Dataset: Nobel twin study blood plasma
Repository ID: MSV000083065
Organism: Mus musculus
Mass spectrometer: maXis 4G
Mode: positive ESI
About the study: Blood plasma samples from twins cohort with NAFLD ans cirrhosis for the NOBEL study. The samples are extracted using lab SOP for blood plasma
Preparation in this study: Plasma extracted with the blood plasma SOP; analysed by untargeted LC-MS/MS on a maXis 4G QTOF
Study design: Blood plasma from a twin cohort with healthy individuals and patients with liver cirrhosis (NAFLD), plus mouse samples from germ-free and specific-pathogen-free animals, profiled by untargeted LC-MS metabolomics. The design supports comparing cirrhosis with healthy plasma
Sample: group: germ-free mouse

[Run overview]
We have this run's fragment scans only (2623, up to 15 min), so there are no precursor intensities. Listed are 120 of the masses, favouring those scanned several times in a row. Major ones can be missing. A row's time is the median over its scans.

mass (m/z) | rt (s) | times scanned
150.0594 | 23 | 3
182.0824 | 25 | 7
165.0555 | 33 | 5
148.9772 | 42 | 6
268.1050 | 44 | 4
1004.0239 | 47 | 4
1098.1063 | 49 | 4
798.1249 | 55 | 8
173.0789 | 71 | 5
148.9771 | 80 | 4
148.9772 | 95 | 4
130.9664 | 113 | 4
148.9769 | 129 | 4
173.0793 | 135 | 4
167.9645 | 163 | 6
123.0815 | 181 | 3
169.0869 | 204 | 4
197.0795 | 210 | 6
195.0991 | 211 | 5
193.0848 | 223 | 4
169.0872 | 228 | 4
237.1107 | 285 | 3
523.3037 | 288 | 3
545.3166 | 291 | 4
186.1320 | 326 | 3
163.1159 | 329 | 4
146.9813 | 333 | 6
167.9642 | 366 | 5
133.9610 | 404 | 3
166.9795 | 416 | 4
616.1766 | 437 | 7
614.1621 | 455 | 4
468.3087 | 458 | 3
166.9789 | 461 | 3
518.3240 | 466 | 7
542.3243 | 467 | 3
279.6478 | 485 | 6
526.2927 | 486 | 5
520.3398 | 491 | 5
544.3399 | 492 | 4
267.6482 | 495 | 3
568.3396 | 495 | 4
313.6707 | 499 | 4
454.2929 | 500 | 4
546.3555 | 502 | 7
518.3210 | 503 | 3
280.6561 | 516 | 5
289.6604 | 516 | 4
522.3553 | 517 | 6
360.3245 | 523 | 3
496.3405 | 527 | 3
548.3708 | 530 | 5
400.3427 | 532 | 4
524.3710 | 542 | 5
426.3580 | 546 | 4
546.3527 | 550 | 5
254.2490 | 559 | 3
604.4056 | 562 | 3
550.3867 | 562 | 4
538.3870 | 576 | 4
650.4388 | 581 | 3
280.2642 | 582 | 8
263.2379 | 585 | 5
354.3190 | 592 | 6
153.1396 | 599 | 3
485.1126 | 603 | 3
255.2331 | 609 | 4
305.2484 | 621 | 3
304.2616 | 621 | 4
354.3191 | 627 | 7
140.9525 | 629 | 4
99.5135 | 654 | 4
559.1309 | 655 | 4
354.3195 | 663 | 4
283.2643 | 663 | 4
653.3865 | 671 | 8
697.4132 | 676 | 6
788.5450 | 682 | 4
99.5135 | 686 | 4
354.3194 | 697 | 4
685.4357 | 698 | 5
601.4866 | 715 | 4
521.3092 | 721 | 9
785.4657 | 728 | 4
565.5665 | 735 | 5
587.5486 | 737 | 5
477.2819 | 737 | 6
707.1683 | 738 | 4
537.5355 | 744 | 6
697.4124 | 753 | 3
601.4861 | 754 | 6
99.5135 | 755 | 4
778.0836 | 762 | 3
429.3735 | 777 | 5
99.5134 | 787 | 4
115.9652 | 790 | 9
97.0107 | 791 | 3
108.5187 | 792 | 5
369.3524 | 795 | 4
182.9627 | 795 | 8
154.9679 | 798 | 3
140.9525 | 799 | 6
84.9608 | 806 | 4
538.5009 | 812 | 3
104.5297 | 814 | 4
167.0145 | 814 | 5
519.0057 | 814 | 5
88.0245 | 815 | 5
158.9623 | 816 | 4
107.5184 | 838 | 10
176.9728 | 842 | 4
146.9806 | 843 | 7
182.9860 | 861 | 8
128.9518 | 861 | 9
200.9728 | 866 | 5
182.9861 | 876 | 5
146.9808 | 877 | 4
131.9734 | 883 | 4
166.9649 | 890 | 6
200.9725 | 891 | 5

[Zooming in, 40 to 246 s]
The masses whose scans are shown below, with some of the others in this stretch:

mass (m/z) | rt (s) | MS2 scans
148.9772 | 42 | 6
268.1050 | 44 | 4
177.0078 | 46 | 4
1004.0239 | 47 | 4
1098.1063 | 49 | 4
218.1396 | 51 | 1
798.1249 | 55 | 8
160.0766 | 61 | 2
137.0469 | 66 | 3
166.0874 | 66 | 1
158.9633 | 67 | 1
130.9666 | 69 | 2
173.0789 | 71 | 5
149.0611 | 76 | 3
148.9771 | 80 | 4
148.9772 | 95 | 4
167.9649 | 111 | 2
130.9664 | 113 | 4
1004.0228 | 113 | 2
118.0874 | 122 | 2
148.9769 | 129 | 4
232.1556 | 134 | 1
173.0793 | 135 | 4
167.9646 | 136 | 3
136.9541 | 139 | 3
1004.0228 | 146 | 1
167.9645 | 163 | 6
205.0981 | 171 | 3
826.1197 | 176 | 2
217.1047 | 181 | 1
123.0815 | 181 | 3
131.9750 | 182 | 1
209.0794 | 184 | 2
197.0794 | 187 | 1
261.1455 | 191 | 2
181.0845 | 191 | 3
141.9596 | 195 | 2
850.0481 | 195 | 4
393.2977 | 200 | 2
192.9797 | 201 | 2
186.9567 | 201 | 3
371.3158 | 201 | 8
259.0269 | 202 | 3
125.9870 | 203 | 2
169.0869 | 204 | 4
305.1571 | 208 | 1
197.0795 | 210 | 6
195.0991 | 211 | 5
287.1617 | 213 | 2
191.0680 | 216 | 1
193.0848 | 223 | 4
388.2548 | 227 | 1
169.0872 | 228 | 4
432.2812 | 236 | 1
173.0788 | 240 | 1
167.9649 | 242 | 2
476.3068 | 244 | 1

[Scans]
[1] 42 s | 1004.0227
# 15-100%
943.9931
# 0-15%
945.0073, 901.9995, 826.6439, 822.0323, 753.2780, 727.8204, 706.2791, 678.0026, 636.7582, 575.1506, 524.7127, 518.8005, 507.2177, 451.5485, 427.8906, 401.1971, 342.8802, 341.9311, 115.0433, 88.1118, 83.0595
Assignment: No annotation.

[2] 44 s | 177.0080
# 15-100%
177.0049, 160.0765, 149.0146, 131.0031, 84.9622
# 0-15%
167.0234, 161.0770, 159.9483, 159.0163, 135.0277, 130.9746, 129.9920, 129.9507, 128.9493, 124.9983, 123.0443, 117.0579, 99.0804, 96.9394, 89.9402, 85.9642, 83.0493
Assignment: Reads as iron adduct ion (FeC5H10N2Na+). A better scan would help confirm this. Estimated probability 0.69.

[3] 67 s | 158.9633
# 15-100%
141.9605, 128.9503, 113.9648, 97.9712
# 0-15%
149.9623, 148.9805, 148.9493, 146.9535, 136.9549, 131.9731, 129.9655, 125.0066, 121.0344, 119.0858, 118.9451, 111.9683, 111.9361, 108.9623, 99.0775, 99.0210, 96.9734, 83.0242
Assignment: Likely salt cluster ion. Estimated probability 0.65.

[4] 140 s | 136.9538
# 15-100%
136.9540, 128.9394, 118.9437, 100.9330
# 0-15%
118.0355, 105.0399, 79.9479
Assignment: Likely inorganic or metal-containing ion. Estimated probability 0.80.

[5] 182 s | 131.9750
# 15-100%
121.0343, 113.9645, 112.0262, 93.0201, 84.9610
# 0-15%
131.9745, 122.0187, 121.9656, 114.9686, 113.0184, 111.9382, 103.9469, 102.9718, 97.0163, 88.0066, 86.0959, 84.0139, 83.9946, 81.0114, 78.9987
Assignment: Reads as iron adduct ion (FeC2H6NO2+). A better scan would help confirm this. Estimated probability 0.91.

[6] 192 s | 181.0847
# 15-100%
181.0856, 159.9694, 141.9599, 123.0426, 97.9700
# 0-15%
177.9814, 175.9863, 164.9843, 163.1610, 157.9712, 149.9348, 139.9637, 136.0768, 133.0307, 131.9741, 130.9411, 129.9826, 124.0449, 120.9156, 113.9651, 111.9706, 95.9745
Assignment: Likely inorganic or metal-containing ion. Estimated probability 0.80.

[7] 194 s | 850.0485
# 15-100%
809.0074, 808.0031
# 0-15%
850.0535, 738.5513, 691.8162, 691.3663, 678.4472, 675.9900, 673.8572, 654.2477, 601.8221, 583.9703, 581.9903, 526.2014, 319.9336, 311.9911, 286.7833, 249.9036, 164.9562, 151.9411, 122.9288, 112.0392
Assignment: Neutral losses: C3H6 to 808.0031.

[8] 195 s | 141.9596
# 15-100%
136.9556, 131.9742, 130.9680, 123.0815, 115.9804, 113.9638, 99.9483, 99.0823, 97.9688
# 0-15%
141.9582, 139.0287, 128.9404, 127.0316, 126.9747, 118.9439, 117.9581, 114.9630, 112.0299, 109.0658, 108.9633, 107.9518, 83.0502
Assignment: Likely inorganic or metal-containing ion. A better scan would help confirm this. Estimated probability 0.78.

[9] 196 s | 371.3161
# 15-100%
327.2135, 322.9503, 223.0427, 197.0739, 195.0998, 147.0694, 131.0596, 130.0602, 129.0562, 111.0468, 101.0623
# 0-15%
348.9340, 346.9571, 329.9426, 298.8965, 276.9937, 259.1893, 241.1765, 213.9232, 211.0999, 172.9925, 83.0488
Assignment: Best ion formula, uncertain: C22H43O4+. Much of the strong signal is not assigned to this ion.

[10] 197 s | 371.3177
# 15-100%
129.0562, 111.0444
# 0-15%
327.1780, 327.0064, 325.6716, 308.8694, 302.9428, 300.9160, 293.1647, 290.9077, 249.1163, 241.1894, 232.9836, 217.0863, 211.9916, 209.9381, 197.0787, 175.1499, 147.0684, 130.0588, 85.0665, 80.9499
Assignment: Best ion formula, uncertain: C22H43O4+. A better scan would help confirm this. Much of the strong signal is not assigned to this ion.

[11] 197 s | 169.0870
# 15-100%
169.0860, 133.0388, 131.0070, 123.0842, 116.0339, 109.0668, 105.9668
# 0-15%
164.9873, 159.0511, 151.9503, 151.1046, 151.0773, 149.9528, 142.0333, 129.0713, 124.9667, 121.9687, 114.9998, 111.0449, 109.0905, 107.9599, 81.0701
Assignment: The ion is C9H13O3+. A better scan would help confirm this.

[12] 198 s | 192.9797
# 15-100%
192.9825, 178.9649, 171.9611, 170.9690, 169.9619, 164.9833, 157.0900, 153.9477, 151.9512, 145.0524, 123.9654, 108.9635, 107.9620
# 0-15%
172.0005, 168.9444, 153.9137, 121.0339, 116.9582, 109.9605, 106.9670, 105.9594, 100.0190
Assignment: Likely inorganic or metal-containing ion. Estimated probability 0.65.

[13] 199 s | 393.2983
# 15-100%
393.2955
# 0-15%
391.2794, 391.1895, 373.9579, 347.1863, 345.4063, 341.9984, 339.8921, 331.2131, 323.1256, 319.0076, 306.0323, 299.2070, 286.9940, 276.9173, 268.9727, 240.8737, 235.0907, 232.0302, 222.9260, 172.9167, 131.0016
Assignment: Best ion formula, uncertain: C22H42NaO4+. Another ion of the same compound would help confirm this.

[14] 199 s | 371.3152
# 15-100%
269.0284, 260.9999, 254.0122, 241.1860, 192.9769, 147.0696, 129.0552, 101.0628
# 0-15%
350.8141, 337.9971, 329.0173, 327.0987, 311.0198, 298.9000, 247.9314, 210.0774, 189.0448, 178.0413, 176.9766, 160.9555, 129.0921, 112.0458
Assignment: Best ion formula, uncertain: C22H43O4+. Much of the strong signal is not assigned to this ion.

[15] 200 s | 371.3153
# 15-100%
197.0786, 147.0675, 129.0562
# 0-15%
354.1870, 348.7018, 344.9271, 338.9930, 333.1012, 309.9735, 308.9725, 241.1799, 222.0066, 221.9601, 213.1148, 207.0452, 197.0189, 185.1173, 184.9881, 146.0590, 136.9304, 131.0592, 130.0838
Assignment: Best ion formula, uncertain: C22H43O4+. Much of the strong signal is not assigned to this ion.

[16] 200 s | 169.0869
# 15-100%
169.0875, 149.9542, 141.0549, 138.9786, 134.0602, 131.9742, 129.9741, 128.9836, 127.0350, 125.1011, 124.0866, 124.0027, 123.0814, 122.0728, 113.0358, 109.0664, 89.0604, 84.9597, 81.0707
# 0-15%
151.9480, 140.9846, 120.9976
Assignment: Neutral losses: C2H4 to 141.0549, CH2O2 to 123.0814, C2H4O2 to 109.0664.

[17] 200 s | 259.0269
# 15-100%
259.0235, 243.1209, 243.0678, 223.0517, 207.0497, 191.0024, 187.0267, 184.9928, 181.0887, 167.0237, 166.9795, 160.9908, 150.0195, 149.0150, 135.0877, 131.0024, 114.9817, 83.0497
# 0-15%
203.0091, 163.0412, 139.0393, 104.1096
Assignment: No confident match or formula.

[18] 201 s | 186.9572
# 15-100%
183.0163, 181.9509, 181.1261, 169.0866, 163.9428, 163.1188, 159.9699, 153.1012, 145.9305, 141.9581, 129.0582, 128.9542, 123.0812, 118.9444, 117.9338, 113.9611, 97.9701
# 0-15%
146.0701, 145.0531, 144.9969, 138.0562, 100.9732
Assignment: Likely inorganic or metal-containing ion. A better scan would help confirm this. Estimated probability 0.76.

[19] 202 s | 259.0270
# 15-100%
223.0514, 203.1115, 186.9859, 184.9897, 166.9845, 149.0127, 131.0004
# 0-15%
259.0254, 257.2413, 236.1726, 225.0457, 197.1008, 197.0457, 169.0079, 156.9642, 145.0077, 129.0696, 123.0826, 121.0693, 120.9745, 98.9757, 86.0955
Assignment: Neutral losses: HCl to 223.0514.

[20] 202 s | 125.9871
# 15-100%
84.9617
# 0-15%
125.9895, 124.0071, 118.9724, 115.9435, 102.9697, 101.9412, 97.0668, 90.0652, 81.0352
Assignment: Best ion formula, uncertain: C3H6Cl2N+. A better scan would help confirm this.

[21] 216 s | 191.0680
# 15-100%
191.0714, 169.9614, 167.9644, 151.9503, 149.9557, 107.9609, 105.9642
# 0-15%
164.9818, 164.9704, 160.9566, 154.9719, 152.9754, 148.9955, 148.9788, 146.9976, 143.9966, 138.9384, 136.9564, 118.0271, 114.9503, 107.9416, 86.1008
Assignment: Likely inorganic or metal-containing ion. Estimated probability 0.80.

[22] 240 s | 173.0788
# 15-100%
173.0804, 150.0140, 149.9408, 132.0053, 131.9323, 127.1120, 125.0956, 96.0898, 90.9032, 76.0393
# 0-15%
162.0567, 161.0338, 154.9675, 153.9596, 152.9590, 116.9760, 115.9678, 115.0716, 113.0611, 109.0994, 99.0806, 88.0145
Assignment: No annotation.

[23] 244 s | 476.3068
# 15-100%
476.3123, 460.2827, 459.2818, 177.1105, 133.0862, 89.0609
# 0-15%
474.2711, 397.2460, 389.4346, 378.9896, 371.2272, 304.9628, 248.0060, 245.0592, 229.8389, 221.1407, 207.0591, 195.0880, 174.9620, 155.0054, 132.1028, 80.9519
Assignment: Best structure, with high confidence: decaethylene glycol, OCCOCCOCCOCCOCCOCCOCCOCCOCCOCCO (C20H42O11, [M+NH4]+). Estimated probability 1.00.
Chance of each structure for C20H42O11 [M+NH4]+: decaethylene glycol, OCCOCCOCCOCCOCCOCCOCCOCCOCCOCCO, p=1.00; none of these, p=0.00
Fragment ions: m/z 459.2818 C20H43O11+; m/z 371.2272 C16H35O9+ (piece *OCCOCCOCCOCCOCCOCCOCCOCCO); m/z 133.0862 C6H13O3+ (piece *CCOCCOCCO)

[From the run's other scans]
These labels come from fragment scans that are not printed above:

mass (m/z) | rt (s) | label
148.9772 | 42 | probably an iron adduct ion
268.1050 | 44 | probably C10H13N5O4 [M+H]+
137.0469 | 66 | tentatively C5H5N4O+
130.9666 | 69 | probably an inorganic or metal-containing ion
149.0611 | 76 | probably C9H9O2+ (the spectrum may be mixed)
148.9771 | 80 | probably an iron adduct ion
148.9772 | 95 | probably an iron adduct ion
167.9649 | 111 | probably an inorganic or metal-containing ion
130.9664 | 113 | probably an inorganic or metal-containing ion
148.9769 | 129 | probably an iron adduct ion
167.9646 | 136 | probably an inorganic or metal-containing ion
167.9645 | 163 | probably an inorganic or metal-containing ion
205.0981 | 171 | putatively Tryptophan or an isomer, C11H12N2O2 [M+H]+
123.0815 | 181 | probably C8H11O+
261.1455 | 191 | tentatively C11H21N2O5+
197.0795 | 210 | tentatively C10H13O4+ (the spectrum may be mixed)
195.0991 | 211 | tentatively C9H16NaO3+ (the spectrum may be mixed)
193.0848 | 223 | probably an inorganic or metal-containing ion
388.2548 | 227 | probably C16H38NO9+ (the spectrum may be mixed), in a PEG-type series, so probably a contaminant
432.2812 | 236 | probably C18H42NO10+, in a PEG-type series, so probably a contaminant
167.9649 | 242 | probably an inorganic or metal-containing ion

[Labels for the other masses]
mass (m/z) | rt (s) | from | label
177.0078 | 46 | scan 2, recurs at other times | probably an iron adduct ion (perhaps background, or a peak's tail)
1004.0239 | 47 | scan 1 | unlabelled
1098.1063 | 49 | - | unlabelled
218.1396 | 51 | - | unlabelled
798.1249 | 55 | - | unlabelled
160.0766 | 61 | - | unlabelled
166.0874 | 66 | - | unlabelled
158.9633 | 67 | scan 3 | probably a salt cluster ion
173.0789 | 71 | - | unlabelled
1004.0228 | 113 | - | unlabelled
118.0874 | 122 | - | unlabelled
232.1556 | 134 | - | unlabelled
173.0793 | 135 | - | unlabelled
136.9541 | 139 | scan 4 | probably an inorganic or metal-containing ion
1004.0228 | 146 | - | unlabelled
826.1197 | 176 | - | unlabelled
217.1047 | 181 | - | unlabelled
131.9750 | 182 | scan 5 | probably an iron adduct ion
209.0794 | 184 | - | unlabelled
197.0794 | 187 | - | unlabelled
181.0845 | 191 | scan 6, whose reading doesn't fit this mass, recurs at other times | unlabelled (perhaps background, or a peak's tail)
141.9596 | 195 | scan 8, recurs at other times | probably an inorganic or metal-containing ion (perhaps background, or a peak's tail)
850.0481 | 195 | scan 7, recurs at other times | unlabelled (perhaps background, or a peak's tail)
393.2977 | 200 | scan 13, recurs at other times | tentatively C22H42NaO4+ (perhaps background, or a peak's tail)
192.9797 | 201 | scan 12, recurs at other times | probably an inorganic or metal-containing ion (perhaps background, or a peak's tail)
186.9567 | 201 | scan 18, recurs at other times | probably an inorganic or metal-containing ion (perhaps background, or a peak's tail)
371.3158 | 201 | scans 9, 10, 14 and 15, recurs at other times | tentatively C22H43O4+ (the spectrum may be mixed) (perhaps background, or a peak's tail)
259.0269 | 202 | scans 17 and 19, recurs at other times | unlabelled (perhaps background, or a peak's tail)
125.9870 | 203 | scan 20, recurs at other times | tentatively C3H6Cl2N+ (perhaps background, or a peak's tail)
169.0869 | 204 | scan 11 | probably C9H13O3+
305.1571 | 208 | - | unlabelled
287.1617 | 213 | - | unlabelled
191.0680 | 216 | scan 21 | probably an inorganic or metal-containing ion
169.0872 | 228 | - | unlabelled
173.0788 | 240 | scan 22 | unlabelled
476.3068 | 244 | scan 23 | decaethylene glycol, C20H42O11 [M+NH4]+, usually a lab contaminant